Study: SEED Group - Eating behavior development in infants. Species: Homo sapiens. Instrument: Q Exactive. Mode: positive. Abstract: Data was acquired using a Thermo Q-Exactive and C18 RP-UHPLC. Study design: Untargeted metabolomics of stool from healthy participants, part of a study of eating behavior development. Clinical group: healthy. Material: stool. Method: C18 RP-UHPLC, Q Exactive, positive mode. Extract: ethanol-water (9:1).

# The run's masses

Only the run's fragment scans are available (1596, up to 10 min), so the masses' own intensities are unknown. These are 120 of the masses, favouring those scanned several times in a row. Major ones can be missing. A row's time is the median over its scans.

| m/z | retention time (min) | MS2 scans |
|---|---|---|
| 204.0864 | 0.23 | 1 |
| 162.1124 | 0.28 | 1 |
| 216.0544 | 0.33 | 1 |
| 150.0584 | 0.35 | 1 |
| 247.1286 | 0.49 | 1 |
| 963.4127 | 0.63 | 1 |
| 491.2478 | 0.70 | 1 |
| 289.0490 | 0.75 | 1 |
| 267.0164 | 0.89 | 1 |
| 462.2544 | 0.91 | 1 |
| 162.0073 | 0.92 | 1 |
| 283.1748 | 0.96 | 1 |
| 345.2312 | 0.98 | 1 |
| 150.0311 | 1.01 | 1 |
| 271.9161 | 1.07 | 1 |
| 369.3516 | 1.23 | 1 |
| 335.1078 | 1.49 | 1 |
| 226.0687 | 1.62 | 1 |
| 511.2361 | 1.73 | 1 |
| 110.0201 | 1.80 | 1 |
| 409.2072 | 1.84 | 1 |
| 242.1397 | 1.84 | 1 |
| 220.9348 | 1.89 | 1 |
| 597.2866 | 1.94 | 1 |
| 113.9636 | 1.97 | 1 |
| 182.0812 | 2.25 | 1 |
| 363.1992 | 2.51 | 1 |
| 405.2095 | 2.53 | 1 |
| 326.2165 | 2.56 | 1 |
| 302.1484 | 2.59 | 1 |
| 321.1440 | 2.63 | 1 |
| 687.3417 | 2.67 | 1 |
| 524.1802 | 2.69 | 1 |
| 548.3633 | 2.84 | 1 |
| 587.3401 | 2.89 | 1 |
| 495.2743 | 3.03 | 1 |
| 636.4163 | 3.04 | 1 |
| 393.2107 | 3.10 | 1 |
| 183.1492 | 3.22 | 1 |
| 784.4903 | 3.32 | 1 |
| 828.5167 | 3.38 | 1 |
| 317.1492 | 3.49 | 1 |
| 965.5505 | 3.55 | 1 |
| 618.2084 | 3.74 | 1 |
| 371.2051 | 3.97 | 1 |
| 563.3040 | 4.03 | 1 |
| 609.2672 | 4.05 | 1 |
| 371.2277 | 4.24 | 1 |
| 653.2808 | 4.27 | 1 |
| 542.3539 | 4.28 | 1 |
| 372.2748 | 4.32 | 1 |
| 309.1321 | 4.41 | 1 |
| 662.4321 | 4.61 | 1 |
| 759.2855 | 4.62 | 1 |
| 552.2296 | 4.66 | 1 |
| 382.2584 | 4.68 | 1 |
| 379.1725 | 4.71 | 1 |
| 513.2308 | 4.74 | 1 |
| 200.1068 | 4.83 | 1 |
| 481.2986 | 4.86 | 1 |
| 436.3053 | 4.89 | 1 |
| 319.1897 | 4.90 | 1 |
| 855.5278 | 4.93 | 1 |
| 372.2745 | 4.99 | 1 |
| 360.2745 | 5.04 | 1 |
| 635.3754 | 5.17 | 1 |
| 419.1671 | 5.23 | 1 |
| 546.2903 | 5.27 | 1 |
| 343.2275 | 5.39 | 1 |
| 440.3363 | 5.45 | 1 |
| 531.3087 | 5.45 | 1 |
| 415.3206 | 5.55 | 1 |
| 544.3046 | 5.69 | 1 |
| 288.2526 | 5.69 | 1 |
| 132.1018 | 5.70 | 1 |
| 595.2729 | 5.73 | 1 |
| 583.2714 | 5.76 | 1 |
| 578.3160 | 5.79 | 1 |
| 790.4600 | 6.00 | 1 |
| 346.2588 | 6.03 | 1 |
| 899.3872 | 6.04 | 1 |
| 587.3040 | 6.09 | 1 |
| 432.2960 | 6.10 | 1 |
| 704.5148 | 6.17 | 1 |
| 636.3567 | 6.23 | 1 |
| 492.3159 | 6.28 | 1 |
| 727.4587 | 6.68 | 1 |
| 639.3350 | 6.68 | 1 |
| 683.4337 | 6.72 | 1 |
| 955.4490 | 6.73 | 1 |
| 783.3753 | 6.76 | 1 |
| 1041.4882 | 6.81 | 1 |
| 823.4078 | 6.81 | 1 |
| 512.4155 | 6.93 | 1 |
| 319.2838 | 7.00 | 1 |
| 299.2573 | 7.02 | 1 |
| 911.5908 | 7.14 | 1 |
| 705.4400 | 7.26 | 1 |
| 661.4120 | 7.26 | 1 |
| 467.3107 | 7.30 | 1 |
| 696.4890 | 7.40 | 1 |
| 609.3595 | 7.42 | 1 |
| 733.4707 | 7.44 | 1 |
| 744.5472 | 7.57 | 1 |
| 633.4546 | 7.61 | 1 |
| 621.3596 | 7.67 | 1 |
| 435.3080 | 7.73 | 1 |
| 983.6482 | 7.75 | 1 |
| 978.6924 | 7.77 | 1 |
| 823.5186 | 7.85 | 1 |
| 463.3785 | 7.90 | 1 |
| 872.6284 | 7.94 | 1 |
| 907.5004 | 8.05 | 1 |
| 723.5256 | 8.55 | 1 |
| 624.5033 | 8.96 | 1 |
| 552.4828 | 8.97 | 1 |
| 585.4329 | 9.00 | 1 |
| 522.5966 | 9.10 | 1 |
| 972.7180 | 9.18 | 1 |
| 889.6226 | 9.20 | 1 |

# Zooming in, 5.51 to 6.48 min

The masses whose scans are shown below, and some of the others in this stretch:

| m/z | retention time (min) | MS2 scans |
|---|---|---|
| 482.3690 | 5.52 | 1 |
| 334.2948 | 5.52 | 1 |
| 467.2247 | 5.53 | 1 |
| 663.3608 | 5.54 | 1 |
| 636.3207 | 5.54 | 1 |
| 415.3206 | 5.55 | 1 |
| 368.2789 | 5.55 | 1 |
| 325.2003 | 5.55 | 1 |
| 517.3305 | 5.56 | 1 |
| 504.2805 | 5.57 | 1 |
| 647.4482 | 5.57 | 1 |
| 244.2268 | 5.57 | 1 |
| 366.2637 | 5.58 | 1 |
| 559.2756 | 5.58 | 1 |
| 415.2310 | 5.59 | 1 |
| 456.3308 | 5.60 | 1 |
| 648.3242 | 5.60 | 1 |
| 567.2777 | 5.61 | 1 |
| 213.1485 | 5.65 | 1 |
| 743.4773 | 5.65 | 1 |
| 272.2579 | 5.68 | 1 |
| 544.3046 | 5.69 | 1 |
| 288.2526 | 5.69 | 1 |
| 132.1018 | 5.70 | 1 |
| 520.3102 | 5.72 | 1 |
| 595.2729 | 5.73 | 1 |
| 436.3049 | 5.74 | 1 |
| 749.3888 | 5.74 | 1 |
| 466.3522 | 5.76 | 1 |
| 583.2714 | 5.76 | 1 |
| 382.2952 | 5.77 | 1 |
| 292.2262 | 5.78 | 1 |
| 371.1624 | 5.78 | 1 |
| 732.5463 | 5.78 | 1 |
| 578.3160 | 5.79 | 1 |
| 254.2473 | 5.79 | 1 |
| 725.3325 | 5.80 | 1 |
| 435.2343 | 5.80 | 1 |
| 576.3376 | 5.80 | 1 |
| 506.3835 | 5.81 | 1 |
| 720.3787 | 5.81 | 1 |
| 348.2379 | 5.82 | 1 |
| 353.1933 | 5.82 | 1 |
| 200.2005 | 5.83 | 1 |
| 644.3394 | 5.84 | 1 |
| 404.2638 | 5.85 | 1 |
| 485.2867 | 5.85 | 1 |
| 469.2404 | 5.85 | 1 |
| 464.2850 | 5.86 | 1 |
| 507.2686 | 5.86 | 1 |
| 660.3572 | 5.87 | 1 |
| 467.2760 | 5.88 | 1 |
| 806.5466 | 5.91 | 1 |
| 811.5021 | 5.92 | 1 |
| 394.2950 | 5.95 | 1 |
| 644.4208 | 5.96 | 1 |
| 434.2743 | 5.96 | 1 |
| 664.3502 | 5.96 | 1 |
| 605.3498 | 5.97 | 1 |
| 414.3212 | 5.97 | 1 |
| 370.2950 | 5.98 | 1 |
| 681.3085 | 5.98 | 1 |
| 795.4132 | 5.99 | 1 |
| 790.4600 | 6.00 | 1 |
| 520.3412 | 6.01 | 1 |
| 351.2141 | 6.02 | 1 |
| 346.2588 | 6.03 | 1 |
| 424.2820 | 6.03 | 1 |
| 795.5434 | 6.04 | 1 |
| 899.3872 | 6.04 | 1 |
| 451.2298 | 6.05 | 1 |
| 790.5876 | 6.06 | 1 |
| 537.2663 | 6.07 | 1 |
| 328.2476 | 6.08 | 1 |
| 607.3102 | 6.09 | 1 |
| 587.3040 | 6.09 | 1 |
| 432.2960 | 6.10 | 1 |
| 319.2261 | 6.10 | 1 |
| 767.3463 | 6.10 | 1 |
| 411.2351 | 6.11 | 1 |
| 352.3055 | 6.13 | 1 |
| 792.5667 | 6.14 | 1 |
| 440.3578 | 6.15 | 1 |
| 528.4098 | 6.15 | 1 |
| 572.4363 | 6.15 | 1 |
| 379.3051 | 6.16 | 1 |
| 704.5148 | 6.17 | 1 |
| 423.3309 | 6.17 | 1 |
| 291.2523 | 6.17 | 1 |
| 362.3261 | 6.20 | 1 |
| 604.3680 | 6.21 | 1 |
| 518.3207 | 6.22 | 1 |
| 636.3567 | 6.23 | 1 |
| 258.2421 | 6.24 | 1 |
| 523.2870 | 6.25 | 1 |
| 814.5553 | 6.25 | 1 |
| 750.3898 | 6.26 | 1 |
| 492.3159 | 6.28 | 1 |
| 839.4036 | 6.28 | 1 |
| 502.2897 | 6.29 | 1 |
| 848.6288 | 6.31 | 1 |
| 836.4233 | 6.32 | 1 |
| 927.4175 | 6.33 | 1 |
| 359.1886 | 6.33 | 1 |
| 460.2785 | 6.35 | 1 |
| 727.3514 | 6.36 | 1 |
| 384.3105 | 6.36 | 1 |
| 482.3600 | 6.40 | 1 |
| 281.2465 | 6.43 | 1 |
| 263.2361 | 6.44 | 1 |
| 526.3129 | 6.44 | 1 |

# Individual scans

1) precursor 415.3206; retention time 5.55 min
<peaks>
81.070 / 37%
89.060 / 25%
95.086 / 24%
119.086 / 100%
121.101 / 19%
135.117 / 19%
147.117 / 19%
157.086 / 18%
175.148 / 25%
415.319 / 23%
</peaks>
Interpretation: Composition C27H43O3+; not identified further. Class: Steroids and steroid derivatives.
Peaks: 415.319: precursor; 175.148: C13H19+; 157.086: C8H13O3+; 147.117: C11H15+; 135.117: C10H15+; 121.101: C9H13+; 119.086: C9H11+; 95.086: C7H11+; 81.070: C6H9+

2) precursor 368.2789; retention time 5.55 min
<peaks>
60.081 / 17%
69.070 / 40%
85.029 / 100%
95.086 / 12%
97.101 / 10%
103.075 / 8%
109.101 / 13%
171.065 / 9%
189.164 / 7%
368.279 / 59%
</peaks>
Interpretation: Level 3: related to CAR 18:2, with -C4H8 (-56.0626 Da). 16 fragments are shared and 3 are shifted. Likely C21H37NO4, observed as [M+H]+. Likely change: C4H8 fewer (shorter chain). Treat the relationship as a lead only.
Peaks: 368.279: precursor; 189.164: C14H21+ (C7H17NO4 lost); 109.101: C8H13+; 97.101: C7H13+; 95.086: C7H11+; 85.029: C4H5O2+; 69.070: C5H9+; 60.081: C3H10N+

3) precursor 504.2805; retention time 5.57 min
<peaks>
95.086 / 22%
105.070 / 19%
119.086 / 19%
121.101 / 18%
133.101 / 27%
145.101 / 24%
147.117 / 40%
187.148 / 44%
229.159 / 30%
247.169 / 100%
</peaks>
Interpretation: C24H42NO10+; most likely C24H38O10 as [M+NH4]+. No structure assigned.
Peaks: 247.169: C16H23O2+; 229.159: C16H21O+; 187.148: C14H19+; 147.117: C11H15+; 145.101: C11H13+; 121.101: C9H13+; 119.086: C9H11+; 105.070: C8H9+; 95.086: C7H11+

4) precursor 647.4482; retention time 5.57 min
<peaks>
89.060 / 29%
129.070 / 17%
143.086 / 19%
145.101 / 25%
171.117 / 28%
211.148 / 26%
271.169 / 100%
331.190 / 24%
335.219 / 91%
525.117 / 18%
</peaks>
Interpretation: By mass alone: 171.117 C13H15+, 145.101 C11H13+, 143.086 C11H11+, 129.070 C10H9+, 89.060 C4H9O2+. Commonly read as 89.060 (polyethylene glycol unit), though other structures fit. Tentative formulas, best first: C36H64NaO8+, score 0.26. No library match.

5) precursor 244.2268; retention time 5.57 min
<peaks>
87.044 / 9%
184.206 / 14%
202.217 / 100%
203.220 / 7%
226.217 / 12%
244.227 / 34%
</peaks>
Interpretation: C14H30NO2+; most likely C14H29NO2 as [M+H]+. No structure assigned. Class: Carboxylic acids and derivatives.
Structure candidates for C14H29NO2 [M+H]+, most likely first: CCCCCCCCCCN(CCO)C(C)=O (in silico) 0.21; none of these 0.79
Peaks: 244.227: precursor; 226.217: C14H28NO+ (H2O lost); 202.217: C12H28NO+ (C2H2O lost); 184.206: C12H26N+ (C2H4O2 lost); 87.044: C4H7O2+ (C10H23N lost)

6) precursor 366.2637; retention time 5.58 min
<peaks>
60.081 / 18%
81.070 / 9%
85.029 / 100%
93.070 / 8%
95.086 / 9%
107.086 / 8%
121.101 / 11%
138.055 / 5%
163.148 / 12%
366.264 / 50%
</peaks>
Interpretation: Composition C21H36NO4+; not identified further. Class: Fatty Acyls.
Peaks: 366.264: precursor; 163.148: C12H19+; 138.055: C7H8NO2+; 121.101: C9H13+; 107.086: C8H11+; 95.086: C7H11+; 93.070: C7H9+; 85.029: C4H5O2+; 81.070: C6H9+; 60.081: C3H10N+

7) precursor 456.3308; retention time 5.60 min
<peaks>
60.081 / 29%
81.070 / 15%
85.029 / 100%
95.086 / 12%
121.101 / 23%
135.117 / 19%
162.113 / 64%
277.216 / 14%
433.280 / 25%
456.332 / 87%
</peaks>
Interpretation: Lipid: CAR 18:2;O2 (C25H45NO6, [M+H]+). Only the carbons, unsaturation and extra oxygens of the chain are known.
Peaks: 456.332: precursor; 277.216: C18H29O2+ (C7H17NO4 lost); 162.113: C7H16NO3+; 135.117: C10H15+; 121.101: C9H13+; 95.086: C7H11+; 85.029: C4H5O2+; 81.070: C6H9+; 60.081: C3H10N+

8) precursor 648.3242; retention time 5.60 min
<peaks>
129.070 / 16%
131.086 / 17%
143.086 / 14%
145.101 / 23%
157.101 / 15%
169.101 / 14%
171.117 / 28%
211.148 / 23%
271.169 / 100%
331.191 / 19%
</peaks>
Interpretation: Tentative composition C30H50NO14+.
Peaks: 331.191: C20H27O4+; 271.169: C18H23O2+; 211.148: C16H19+; 171.117: C13H15+; 169.101: C13H13+; 157.101: C12H13+; 145.101: C11H13+; 143.086: C11H11+; 131.086: C10H11+; 129.070: C10H9+

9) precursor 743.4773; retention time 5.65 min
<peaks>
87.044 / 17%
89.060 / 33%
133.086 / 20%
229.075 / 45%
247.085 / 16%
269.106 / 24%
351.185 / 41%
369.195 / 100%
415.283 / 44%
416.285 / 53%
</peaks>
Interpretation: By mass alone: 89.060 C4H9O2+, 87.044 C4H7O2+. Commonly read as 89.060 (polyethylene glycol unit), though other structures fit. No formula scored well. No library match.

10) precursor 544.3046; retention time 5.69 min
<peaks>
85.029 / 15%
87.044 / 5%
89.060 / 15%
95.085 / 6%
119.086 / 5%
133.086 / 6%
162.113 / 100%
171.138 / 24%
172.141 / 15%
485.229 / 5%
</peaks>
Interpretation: By mass alone: 171.138 C10H19O2+, 162.113 C7H16NO3+, 95.085 C7H11+, 89.060 C4H9O2+, 85.029 C4H5O2+. Commonly read as 89.060 (polyethylene glycol unit), though other structures fit. Tentative formulas, best first: C34H42NO5+, score 0.48. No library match.

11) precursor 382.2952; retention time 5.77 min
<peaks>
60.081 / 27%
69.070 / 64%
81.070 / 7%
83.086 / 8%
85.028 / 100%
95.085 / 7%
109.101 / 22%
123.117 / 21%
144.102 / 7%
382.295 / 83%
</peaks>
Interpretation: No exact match. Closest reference: CAR 18:2 ([M+H]+ 424.3421), shifted by -42.0470 (-C3H6). (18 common, 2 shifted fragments) So [M+H]+ of C22H39NO4. Most simply C3H6 fewer (shorter chain), position undetermined. Treat the relationship as a lead only.
Peaks: 382.295: precursor; 144.102: C7H14NO2+; 123.117: C9H15+; 109.101: C8H13+; 95.085: C7H11+; 85.028: C4H5O2+; 83.086: C6H11+; 81.070: C6H9+; 69.070: C5H9+; 60.081: C3H10N+

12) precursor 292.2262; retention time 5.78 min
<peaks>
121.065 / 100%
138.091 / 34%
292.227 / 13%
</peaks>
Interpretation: Neutral formula C18H29NO2 ([M+H]+); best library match N-[2-(4-hydroxyphenyl)ethyl]decanamide, SMILES CCCCCCCCCC(=O)NCCc1ccc(O)cc1. (Benzenoids / Phenols).
Peaks: 292.227: precursor; 138.091: C8H12NO+ (C10H18O lost); 121.065: C8H9O+ (C10H21NO lost)

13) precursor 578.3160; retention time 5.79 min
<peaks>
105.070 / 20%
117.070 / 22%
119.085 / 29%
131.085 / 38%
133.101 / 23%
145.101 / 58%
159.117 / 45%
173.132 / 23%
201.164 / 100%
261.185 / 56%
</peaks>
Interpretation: C27H48NO12+; most likely C27H44O12 as [M+NH4]+. No structure assigned.
Peaks: 261.185: C17H25O2+; 201.164: C15H21+; 173.132: C13H17+; 159.117: C12H15+; 145.101: C11H13+; 131.085: C10H11+; 119.085: C9H11+; 117.070: C9H9+; 105.070: C8H9+

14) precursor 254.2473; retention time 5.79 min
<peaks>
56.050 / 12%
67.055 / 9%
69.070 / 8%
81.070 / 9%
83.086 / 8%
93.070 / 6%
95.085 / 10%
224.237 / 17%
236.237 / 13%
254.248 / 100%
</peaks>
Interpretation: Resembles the [M+H-H2O]+ spectrum of SPB 18:1;O2 (m/z 282.2791); the precursor differs by -C2H4. (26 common, 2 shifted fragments) That gives C16H32NO+. The link is tentative.
Peaks: 254.248: precursor; 236.237: C16H30N+ (H2O lost); 224.237: C15H30N+ (CH2O lost); 95.085: C7H11+ (C9H21NO lost); 93.070: C7H9+; 83.086: C6H11+ (C10H21NO lost); 81.070: C6H9+ (C10H23NO lost); 69.070: C5H9+ (C11H23NO lost); 67.055: C5H7+ (C11H25NO lost); 56.050: C3H6N+ (C13H26O lost)

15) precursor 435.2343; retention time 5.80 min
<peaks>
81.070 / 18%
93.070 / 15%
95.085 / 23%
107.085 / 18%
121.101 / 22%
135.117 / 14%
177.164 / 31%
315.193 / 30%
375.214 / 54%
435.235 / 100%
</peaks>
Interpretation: C22H36NaO7+; most likely C22H36O7 as [M+Na]+. No structure assigned.
Peaks: 435.235: precursor; 375.214: C20H32NaO5+ (C2H4O2 lost); 315.193: C18H28NaO3+ (C4H8O4 lost); 177.164: C13H21+; 135.117: C10H15+; 121.101: C9H13+; 107.085: C8H11+; 95.085: C7H11+; 93.070: C7H9+; 81.070: C6H9+

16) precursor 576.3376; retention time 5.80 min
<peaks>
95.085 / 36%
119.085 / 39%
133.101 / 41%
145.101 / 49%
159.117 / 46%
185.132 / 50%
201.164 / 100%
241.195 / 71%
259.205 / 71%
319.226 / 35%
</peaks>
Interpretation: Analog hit: a known compound | C=C1C(OC2OC(CO)C(O)C(O)C2O)CC2C(C)(C)C(O)CCC2(C)C1CCC(C)=CCOC(=O)CC(=O)O | [M+NH4]+ | delta -12.0000 | -C. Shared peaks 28, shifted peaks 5. Formula C28H46O11, [M+NH4]+. The scaffold is a hypothesis.
Peaks: 241.195: C18H25+; 201.164: C15H21+; 185.132: C14H17+; 159.117: C12H15+; 145.101: C11H13+; 119.085: C9H11+; 95.085: C7H11+

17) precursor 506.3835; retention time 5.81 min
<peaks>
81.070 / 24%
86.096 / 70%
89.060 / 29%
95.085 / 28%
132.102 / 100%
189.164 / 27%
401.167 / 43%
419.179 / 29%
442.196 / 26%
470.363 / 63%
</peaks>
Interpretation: Level 3: C30H51NO5 | [M+H]+ | Ile-CDCA or isomer | CCC(C)C(NC(=O)CCC(C)C1CCC2C3C(O)CC4CC(O)CCC4(C)C3CCC12C)C(=O)O Ambiguous: Leucine conjugated chenodeoxycholic acid (CC(C)CC(NC(=O)CCC(C)C1CCC2C3C(O)CC4CC(O)CCC4(C)C3CCC12C)C(=O)O) fits too.
Peaks: 470.363: C30H48NO3+ (2 H2O lost); 189.164: C14H21+; 132.102: C6H14NO2+; 95.085: C7H11+; 86.096: C5H12N+; 81.070: C6H9+

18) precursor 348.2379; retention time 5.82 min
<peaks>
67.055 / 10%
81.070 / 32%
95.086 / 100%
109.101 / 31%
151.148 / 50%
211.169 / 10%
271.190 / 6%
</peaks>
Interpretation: C17H34NO6+; most likely C17H30O6 as [M+NH4]+. No structure assigned.
Structure candidates for C17H30O6 [M+NH4]+, most likely first: (3,7-diacetyloxy-2,8-dimethylnonan-5-yl) acetate, CC(=O)OC(CC(OC(C)=O)C(C)C)CC(OC(C)=O)C(C)C 0.11; 2,2-bis(acetyloxymethyl)nonyl acetate, CCCCCCCC(COC(C)=O)(COC(C)=O)COC(C)=O 0.04; none of these 0.85
Peaks: 271.190: C15H27O4+ (C2H7NO2 lost); 211.169: C13H23O2+ (C4H11NO4 lost); 151.148: C11H19+ (C6H15NO6 lost); 109.101: C8H13+; 95.086: C7H11+; 81.070: C6H9+; 67.055: C5H7+

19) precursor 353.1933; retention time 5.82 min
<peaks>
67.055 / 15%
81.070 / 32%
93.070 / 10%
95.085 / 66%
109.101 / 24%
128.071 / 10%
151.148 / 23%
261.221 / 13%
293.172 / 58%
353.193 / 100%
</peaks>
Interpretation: Comes out with scan 18, and together they fit one molecule, C17H30O6, as [M+NH4]+ there and [M+Na]+ here. The ion is then C17H30NaO6+.
Peaks: 353.193: precursor; 293.172: C15H26NaO4+ (C2H4O2 lost); 151.148: C11H19+; 109.101: C8H13+; 95.085: C7H11+; 93.070: C7H9+; 81.070: C6H9+; 67.055: C5H7+

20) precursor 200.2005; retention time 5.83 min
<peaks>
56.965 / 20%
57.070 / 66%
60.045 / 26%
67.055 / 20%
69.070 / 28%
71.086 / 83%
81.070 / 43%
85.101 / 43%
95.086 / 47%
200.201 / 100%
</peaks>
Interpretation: C12H26NO+; most likely C12H25NO as [M+H]+. No structure assigned.
Peaks: 200.201: precursor; 95.086: C7H11+; 85.101: C6H13+ (C6H13NO lost); 81.070: C6H9+; 71.086: C5H11+ (C7H15NO lost); 69.070: C5H9+ (C7H17NO lost); 67.055: C5H7+; 60.045: C2H6NO+ (C10H20 lost); 57.070: C4H9+ (C8H17NO lost)

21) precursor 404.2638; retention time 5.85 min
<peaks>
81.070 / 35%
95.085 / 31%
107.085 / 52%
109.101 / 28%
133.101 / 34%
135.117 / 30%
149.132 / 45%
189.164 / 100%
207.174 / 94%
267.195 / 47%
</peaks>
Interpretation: C20H38NO7+; most likely C20H34O7 as [M+NH4]+. No structure assigned.
Peaks: 267.195: C16H27O3+ (C4H11NO4 lost); 207.174: C14H23O+ (C6H15NO6 lost); 189.164: C14H21+; 149.132: C11H17+; 135.117: C10H15+; 109.101: C8H13+; 107.085: C8H11+; 95.085: C7H11+; 81.070: C6H9+

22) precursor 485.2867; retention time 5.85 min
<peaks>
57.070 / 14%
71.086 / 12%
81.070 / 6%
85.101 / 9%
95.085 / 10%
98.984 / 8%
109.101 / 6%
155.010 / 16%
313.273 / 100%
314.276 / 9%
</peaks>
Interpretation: [M+H]+ of C22H45O9P. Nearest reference: LPG 16:0; the fit is partial. (lysophosphatidylglycerol).
Peaks: 313.273: C19H37O3+ (C3H9O6P lost); 155.010: C3H8O5P+; 109.101: C8H13+

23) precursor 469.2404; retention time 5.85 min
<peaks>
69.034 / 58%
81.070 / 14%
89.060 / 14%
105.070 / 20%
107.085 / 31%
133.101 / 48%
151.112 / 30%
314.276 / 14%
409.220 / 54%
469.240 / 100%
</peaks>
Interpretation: C22H38NaO9+; most likely C22H38O9 as [M+Na]+. No structure assigned.
Peaks: 469.240: precursor; 409.220: C20H34NaO7+ (C2H4O2 lost); 151.112: C10H15O+; 107.085: C8H11+; 105.070: C8H9+; 89.060: C4H9O2+; 81.070: C6H9+; 69.034: C4H5O+

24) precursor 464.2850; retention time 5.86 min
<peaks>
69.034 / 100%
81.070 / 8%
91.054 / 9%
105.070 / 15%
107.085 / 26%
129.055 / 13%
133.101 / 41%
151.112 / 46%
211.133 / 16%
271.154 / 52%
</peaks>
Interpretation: Comes out with scan 23, and the two masses fit one molecule, C22H38O9, as [M+Na]+ there and [M+NH4]+ here. That would make the ion C22H42NO9+.
Peaks: 271.154: C14H23O5+ (C8H19NO4 lost); 211.133: C12H19O3+; 151.112: C10H15O+; 129.055: C6H9O3+; 107.085: C8H11+; 105.070: C8H9+; 91.054: C7H7+; 81.070: C6H9+; 69.034: C4H5O+

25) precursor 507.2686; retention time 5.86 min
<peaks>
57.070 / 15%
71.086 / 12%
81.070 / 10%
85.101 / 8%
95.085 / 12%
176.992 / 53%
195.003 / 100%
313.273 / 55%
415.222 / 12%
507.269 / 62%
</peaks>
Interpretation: Elutes with scan 22, and the two masses fit one molecule, C22H45O9P, as [M+H]+ there and [M+Na]+ here. Probably LPG 16:0, C22H45O9P, as [M+Na]+.
Peaks: 507.269: precursor; 415.222: C19H37NaO6P+ (C3H8O3 lost); 313.273: C19H37O3+ (C3H8NaO6P lost); 195.003: C3H9NaO6P+; 176.992: C3H7NaO5P+; 95.085: C7H11+; 85.101: C6H13+; 81.070: C6H9+; 71.086: C5H11+; 57.070: C4H9+

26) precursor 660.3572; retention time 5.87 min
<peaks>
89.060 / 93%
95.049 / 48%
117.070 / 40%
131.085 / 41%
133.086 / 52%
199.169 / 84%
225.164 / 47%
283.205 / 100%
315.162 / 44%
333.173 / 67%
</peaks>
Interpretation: Composition C32H54NO13+; not identified further. Class: Prenol lipids.
Peaks: 333.173: C22H23NO2+•; 315.162: C22H21NO+•; 283.205: C20H27O+; 225.164: C17H21+; 199.169: C12H23O2+; 131.085: C10H11+; 117.070: C9H9+; 95.049: C6H7O+; 89.060: C4H9O2+

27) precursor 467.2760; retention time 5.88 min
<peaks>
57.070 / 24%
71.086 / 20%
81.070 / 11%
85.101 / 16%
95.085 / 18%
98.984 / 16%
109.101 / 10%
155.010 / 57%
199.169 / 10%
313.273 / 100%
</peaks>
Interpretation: Appears at about the same time as scan 22, and the two masses fit one molecule, C22H45O9P, as [M+H]+ there and [M+H-H2O]+ here. That would make the ion C22H44O8P+.
Peaks: 313.273: C19H37O3+ (C3H7O5P lost); 199.169: C12H23O2+; 155.010: C3H8O5P+; 109.101: C8H13+; 98.984: H4O4P+; 95.085: C7H11+; 85.101: C6H13+; 81.070: C6H9+; 71.086: C5H11+; 57.070: C4H9+

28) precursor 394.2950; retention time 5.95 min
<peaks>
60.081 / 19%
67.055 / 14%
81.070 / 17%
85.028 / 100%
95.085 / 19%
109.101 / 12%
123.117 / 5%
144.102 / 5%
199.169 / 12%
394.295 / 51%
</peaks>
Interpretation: Level 3: CAR 16:3 | C23H39NO4 | [M+H]+.
Peaks: 394.295: precursor; 199.169: C12H23O2+ (C11H17NO2 lost); 144.102: C7H14NO2+; 123.117: C9H15+; 109.101: C8H13+; 95.085: C7H11+; 85.028: C4H5O2+; 81.070: C6H9+; 67.055: C5H7+; 60.081: C3H10N+

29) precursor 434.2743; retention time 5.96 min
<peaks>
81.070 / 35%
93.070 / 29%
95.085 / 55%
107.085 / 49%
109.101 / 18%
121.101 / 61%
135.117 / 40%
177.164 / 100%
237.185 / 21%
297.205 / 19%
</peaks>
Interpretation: C21H40NO8+; most likely C21H36O8 as [M+NH4]+. No structure assigned. Class: Carboxylic acids and derivatives.
Peaks: 297.205: C17H29O4+ (C4H11NO4 lost); 237.185: C15H25O2+ (C6H15NO6 lost); 177.164: C13H21+; 135.117: C10H15+; 121.101: C9H13+; 109.101: C8H13+; 107.085: C8H11+; 95.085: C7H11+; 93.070: C7H9+; 81.070: C6H9+

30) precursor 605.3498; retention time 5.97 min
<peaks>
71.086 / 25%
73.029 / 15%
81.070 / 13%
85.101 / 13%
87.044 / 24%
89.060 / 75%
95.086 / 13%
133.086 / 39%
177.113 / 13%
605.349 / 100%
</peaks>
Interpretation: C28H54NaO12+; most likely C28H54O12 as [M+Na]+. No structure assigned.
Structure candidates for C28H54O12 [M+Na]+, most likely first: CCCCCCCCCC(=O)OCCOCCOCCOCCOCCOCCOCCOCCOCC(=O)O 0.43; none of these 0.57
Peaks: 605.349: precursor; 177.113: C8H17O4+; 95.086: C7H11+; 89.060: C4H9O2+; 87.044: C4H7O2+; 85.101: C6H13+; 81.070: C6H9+; 73.029: C3H5O2+; 71.086: C5H11+

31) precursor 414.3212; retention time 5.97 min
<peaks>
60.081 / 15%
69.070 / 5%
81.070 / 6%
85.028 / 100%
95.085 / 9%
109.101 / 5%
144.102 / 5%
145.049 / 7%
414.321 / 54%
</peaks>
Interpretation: acylcarnitine; CAR 16:1;O; C23H43NO5; [M+H]+.
Peaks: 414.321: precursor; 145.049: C6H9O4+; 144.102: C7H14NO2+; 109.101: C8H13+; 95.085: C7H11+; 85.028: C4H5O2+; 81.070: C6H9+; 69.070: C5H9+; 60.081: C3H10N+

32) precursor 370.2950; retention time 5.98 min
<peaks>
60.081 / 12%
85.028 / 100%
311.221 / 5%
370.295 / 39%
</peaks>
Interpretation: Lipid: CAR 14:1 (C21H39NO4, [M+H]+). The chain is known only by its carbons and double bonds.
Peaks: 370.295: precursor; 311.221: C18H31O4+ (C3H9N lost); 85.028: C4H5O2+; 60.081: C3H10N+

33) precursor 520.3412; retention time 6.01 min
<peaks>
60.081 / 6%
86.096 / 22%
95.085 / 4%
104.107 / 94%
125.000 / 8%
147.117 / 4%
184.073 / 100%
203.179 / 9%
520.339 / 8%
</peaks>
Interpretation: Lipid: LPC 18:2 (C26H50NO7P, [M+H]+).
Peaks: 520.339: precursor; 203.179: C15H23+; 184.073: C5H15NO4P+; 147.117: C11H15+; 125.000: C2H6O4P+; 104.107: C5H14NO+; 95.085: C7H11+; 86.096: C5H12N+; 60.081: C3H10N+

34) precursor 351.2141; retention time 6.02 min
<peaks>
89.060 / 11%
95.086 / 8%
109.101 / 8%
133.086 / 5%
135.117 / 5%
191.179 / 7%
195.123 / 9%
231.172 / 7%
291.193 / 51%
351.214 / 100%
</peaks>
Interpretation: C18H32NaO5+; most likely C18H32O5 as [M+Na]+. No structure assigned.
Peaks: 351.214: precursor; 291.193: C16H28NaO3+ (C2H4O2 lost); 231.172: C14H24NaO+ (C4H8O4 lost); 195.123: C8H19O5+ (C10H13Na lost); 191.179: C14H23+ (C4H9NaO5 lost); 135.117: C10H15+; 109.101: C8H13+; 95.086: C7H11+

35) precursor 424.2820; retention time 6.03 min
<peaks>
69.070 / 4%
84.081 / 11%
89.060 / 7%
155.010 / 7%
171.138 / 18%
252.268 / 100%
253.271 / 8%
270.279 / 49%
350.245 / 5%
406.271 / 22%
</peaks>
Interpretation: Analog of LPE O-16:1; mass difference -14.0157, -CH2. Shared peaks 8, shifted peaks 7. That gives C20H42NO6P ([M+H]+). Suggests one CH2 fewer (demethylated form or lower homolog). The link is tentative.
Peaks: 406.271: C20H41NO5P+ (H2O lost); 350.245: C17H37NO4P+ (C3H6O2 lost); 270.279: C17H36NO+ (C3H7O5P lost); 252.268: C17H34N+ (C3H9O6P lost); 155.010: C3H8O5P+; 89.060: C4H9O2+; 84.081: C5H10N+; 69.070: C5H9+

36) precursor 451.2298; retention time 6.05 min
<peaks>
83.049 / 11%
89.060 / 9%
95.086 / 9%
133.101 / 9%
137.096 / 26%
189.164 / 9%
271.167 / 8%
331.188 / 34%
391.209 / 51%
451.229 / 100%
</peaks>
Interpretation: C22H36NaO8+; most likely C22H36O8 as [M+Na]+. No structure assigned.
Peaks: 451.229: precursor; 391.209: C20H32NaO6+ (C2H4O2 lost); 331.188: C18H28NaO4+ (C4H8O4 lost); 271.167: C16H24NaO2+ (C6H12O6 lost); 189.164: C14H21+; 137.096: C9H13O+; 95.086: C7H11+; 89.060: C4H9O2+; 83.049: C5H7O+

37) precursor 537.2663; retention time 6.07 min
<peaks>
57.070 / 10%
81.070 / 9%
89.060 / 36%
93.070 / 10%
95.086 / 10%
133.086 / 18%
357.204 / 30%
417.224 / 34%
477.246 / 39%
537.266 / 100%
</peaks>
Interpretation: C26H42NaO10+; most likely C26H42O10 as [M+Na]+. No structure assigned.
Peaks: 537.266: precursor; 477.246: C24H38NaO8+ (C2H4O2 lost); 417.224: C22H34NaO6+ (C4H8O4 lost); 357.204: C20H30NaO4+ (C6H12O6 lost); 95.086: C7H11+; 93.070: C7H9+; 89.060: C4H9O2+; 81.070: C6H9+; 57.070: C4H9+

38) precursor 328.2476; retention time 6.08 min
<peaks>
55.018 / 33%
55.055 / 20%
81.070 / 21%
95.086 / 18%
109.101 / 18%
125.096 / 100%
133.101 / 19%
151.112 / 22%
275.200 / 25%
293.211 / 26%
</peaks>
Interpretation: Composition C18H34NO4+; not identified further.
Peaks: 293.211: C18H29O3+ (H2O + NH3 lost); 275.200: C18H27O2+ (2 H2O + NH3 lost); 151.112: C10H15O+ (C8H19NO3 lost); 125.096: C8H13O+; 109.101: C8H13+; 95.086: C7H11+; 81.070: C6H9+; 55.055: C4H7+; 55.018: C3H3O+

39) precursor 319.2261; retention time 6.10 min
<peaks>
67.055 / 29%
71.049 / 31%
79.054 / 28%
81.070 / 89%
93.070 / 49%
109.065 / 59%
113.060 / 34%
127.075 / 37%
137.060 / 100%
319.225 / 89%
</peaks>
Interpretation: Composition C20H31O3+; not identified further.
Structure candidates for C20H32O4 [M+H-H2O]+, most likely first: 6-[2-oxo-5-(3-oxonon-1-enyl)cyclopentyl]hexanoic acid, CCCCCCC(=O)C=CC1CCC(=O)C1CCCCCC(=O)O 0.14; 11-deoxy Prostaglandin E2, CCCCCC(O)C=CC1CCC(=O)C1CC=CCCCC(=O)O 0.12; CCCCCCC=CC1C(=O)C=CC1C(O)CCCCCC(=O)O 0.05; none of these 0.69
Peaks: 319.225: precursor; 137.060: C8H9O2+ (C12H22O lost); 127.075: C7H11O2+ (C13H20O lost); 113.060: C6H9O2+; 109.065: C7H9O+; 93.070: C7H9+; 81.070: C6H9+; 79.054: C6H7+; 71.049: C4H7O+; 67.055: C5H7+

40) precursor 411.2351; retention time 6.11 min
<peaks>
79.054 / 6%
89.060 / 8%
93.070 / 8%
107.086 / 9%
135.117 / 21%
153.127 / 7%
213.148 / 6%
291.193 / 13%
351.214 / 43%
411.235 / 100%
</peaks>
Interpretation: C20H36NaO7+; most likely C20H36O7 as [M+Na]+. No structure assigned.
Peaks: 411.235: precursor; 351.214: C18H32NaO5+ (C2H4O2 lost); 291.193: C16H28NaO3+ (C4H8O4 lost); 213.148: C12H21O3+ (C8H15NaO4 lost); 153.127: C10H17O+; 135.117: C10H15+; 107.086: C8H11+; 93.070: C7H9+; 89.060: C4H9O2+; 79.054: C6H7+

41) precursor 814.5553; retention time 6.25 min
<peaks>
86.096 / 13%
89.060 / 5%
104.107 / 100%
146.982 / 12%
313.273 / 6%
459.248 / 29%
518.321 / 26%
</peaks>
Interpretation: By mass alone: 104.107 C5H14NO+, 86.096 C5H12N+. Commonly read as 104.107 (choline), though other structures fit. No formula scored well. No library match.

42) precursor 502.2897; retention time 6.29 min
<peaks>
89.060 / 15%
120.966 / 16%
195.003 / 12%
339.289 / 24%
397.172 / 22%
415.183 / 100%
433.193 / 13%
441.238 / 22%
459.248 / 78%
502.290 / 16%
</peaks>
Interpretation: Composition C23H46NNaO7P+; not identified further.

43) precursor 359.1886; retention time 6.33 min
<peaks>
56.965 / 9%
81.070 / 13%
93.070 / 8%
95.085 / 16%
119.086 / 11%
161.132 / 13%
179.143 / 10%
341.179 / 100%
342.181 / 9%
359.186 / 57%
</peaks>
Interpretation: Losses from the precursor: H2O to 341.179. By mass alone: 161.132 C12H17+, 119.086 C9H11+, 95.085 C7H11+, 93.070 C7H9+, 81.070 C6H9+. Tentative formulas, best first: C21H28ClN2O+, score 0.37. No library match.

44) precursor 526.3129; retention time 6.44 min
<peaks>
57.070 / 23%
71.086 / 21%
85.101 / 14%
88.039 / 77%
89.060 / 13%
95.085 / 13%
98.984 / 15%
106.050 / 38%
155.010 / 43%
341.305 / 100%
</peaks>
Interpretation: Tentatively the lipid LPS 18:0 (C24H48NO9P, [M+H]+). A better scan would help confirm this.
Peaks: 341.305: C21H41O3+ (C3H8NO6P lost); 155.010: C3H8O5P+; 106.050: C3H8NO3+; 98.984: H4O4P+; 95.085: C7H11+; 89.060: C4H9O2+; 88.039: C3H6NO2+; 85.101: C6H13+; 71.086: C5H11+; 57.070: C4H9+

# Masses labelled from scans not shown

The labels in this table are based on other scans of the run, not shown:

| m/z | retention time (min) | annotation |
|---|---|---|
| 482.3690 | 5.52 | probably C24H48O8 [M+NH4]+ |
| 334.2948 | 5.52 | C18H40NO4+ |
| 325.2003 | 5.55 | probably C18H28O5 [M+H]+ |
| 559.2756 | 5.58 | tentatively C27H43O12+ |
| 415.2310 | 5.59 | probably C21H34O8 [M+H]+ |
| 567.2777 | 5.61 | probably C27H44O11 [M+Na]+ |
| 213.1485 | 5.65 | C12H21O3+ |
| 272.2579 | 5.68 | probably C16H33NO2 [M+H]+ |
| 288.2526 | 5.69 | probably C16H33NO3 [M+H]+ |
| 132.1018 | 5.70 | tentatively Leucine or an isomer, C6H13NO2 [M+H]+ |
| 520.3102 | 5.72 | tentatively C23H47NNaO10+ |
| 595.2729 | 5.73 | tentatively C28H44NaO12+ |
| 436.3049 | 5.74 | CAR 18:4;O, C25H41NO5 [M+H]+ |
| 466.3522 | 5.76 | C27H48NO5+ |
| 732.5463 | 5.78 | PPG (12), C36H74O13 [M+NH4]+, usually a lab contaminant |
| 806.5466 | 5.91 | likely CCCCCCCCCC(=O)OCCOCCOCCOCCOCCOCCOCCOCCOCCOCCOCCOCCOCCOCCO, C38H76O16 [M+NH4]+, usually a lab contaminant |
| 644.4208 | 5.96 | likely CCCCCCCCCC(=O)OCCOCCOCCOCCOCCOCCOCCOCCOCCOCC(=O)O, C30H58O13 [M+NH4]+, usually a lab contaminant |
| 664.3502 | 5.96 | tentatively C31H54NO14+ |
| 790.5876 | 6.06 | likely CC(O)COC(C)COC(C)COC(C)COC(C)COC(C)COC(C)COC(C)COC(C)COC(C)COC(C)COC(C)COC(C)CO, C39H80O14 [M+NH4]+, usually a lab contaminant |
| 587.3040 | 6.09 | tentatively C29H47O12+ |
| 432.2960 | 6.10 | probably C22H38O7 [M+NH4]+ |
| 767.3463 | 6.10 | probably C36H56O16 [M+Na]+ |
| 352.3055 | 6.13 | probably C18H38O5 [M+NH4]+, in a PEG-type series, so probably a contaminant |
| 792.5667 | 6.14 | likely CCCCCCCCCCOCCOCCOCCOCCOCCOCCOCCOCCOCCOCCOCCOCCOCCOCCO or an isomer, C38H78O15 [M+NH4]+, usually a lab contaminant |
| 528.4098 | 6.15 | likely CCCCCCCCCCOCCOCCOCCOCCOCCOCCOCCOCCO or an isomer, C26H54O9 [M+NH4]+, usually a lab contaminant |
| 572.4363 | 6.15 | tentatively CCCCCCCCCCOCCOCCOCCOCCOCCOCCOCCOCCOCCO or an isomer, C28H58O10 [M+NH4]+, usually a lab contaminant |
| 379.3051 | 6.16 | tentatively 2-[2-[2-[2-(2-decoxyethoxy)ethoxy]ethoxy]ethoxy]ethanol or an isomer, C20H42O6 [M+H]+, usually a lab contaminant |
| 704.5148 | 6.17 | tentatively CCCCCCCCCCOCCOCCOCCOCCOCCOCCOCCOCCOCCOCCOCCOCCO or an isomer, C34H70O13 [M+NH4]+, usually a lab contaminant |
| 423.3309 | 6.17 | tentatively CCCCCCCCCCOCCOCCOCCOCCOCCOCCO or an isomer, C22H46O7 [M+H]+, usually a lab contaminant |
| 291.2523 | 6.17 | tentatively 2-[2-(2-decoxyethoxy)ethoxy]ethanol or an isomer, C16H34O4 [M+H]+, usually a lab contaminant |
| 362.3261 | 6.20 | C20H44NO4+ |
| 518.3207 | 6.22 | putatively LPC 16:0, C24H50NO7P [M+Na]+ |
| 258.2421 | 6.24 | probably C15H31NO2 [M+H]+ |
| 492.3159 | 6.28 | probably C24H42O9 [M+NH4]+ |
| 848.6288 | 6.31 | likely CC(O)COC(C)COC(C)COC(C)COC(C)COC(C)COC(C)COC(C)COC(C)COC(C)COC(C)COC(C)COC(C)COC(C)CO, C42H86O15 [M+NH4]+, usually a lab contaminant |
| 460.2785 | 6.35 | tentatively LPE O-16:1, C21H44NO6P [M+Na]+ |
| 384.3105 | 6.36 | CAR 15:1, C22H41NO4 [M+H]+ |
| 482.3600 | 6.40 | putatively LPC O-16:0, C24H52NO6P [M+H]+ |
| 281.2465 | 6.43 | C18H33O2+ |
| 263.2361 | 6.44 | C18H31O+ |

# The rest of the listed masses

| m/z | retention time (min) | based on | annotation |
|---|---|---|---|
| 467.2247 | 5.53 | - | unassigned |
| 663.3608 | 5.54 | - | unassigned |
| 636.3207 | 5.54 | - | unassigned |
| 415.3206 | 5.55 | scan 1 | C27H43O3+ |
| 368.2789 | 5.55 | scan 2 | probably C21H37NO4 [M+H]+ |
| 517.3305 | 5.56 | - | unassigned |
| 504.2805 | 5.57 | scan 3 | probably C24H38O10 [M+NH4]+ |
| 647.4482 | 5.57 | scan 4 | unassigned |
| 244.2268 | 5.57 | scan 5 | probably C14H29NO2 [M+H]+ |
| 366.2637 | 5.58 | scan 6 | C21H36NO4+ |
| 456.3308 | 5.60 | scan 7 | CAR 18:2;O2, C25H45NO6 [M+H]+ |
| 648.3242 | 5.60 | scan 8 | tentatively C30H50NO14+ |
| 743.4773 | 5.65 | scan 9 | unassigned |
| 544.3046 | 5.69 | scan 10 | unassigned |
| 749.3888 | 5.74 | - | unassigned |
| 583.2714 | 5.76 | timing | probably [M+Na]+ of the molecule that gives 578.3160 (C27H44O12) |
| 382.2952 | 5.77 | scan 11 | probably C22H39NO4 [M+H]+ |
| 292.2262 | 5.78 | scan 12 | putatively N-[2-(4-hydroxyphenyl)ethyl]decanamide, C18H29NO2 [M+H]+ |
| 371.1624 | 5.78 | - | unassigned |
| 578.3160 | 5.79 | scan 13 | probably C27H44O12 [M+NH4]+ |
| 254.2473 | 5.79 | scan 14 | C16H32NO+ |
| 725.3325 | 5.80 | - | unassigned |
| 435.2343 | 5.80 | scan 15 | probably C22H36O7 [M+Na]+ |
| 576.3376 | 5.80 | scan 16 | probably C28H46O11 [M+NH4]+ |
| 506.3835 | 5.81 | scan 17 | tentatively Ile-CDCA or an isomer, C30H51NO5 [M+H]+ |
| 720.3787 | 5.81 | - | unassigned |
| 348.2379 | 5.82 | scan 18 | probably C17H30O6 [M+NH4]+ |
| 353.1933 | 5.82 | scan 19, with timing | probably [M+Na]+ of the molecule that gives 348.2379 (C17H30O6) |
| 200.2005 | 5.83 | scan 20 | probably C12H25NO [M+H]+ |
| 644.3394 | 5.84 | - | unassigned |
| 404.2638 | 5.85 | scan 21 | probably C20H34O7 [M+NH4]+ |
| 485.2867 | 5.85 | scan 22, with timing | probably [M+H]+ of the molecule that gives 507.2686 (likely LPG 16:0) |
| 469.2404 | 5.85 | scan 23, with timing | probably [M+Na]+ of the molecule that gives 464.2850 (C22H38O9) |
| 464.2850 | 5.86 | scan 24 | probably C22H38O9 [M+NH4]+ |
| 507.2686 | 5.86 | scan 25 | likely LPG 16:0, C22H45O9P [M+Na]+ |
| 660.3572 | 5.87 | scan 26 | C32H54NO13+ |
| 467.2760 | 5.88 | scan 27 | tentatively C22H44O8P+ |
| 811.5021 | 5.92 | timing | probably [M+Na]+ of the molecule that gives 806.5466 (C38H76O16), usually a lab contaminant |
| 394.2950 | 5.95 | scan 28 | CAR 16:3, C23H39NO4 [M+H]+ |
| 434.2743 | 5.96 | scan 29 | probably C21H36O8 [M+NH4]+ |
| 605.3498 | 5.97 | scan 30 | probably C28H54O12 [M+Na]+ |
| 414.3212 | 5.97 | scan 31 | CAR 16:1;O, C23H43NO5 [M+H]+ |
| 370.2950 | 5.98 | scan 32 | CAR 14:1, C21H39NO4 [M+H]+ |
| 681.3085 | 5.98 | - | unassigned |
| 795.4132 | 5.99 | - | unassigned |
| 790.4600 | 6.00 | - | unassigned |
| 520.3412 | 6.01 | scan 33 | LPC 18:2, C26H50NO7P [M+H]+ |
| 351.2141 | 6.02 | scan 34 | probably C18H32O5 [M+Na]+ |
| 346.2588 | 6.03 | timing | probably [M+NH4]+ of the molecule that gives 351.2141 (C18H32O5) |
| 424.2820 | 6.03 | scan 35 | probably C20H42NO6P [M+H]+ |
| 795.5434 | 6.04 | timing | probably [M+Na]+ of the molecule that gives 790.5876 (C39H80O14), usually a lab contaminant |
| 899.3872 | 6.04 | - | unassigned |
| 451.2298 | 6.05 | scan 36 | probably C22H36O8 [M+Na]+ |
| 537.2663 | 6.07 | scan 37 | probably C26H42O10 [M+Na]+ |
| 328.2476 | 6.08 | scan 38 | C18H34NO4+ |
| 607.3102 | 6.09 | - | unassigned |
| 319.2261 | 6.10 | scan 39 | C20H31O3+ |
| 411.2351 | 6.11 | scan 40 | probably C20H36O7 [M+Na]+ |
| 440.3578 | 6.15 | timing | probably [M+NH4]+ of the molecule that gives 423.3309 (tentatively CCCCCCCCCCOCCOCCOCCOCCOCCOCCO or an isomer), usually a lab contaminant |
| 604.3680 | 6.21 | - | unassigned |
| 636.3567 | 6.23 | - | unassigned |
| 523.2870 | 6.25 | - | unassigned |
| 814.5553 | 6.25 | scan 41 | unassigned |
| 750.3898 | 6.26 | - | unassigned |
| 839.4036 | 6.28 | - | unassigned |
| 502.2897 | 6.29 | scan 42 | probably C23H46NNaO7P+ |
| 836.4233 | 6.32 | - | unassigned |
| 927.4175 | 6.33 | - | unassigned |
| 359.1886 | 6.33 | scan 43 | unassigned |
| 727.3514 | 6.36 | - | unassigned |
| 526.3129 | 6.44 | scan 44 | tentatively LPS 18:0, C24H48NO9P [M+H]+ |

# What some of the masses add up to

- At 5.79 min, 2 masses probably come from one molecule, C27H44O12: 578.3160 [M+NH4]+ and 583.2714 [M+Na]+.
- At 5.82 min, 2 masses probably come from one molecule, C17H30O6: 348.2379 [M+NH4]+ and 353.1933 [M+Na]+.
- At 5.86 min, 2 masses probably come from one molecule, C22H38O9: 464.2850 [M+NH4]+ and 469.2404 [M+Na]+.
- At 5.86 min, 2 masses probably come from one molecule, likely LPG 16:0 (C22H45O9P): 507.2686 [M+Na]+ and 485.2867 [M+H]+.
- At 5.91 min, 2 masses probably come from one molecule, likely CCCCCCCCCC(=O)OCCOCCOCCOCCOCCOCCOCCOCCOCCOCCOCCOCCOCCOCCO (C38H76O16), usually a lab contaminant: 806.5466 [M+NH4]+ and 811.5021 [M+Na]+.
- At 6.02 min, 2 masses probably come from one molecule, C18H32O5: 351.2141 [M+Na]+ and 346.2588 [M+NH4]+.
- At 6.06 min, 2 masses probably come from one molecule, likely CC(O)COC(C)COC(C)COC(C)COC(C)COC(C)COC(C)COC(C)COC(C)COC(C)COC(C)COC(C)COC(C)CO (C39H80O14), usually a lab contaminant: 790.5876 [M+NH4]+ and 795.5434 [M+Na]+.
- At 6.17 min, 2 masses probably come from one molecule, tentatively CCCCCCCCCCOCCOCCOCCOCCOCCOCCO or an isomer (C22H46O7), usually a lab contaminant: 423.3309 [M+H]+ and 440.3578 [M+NH4]+.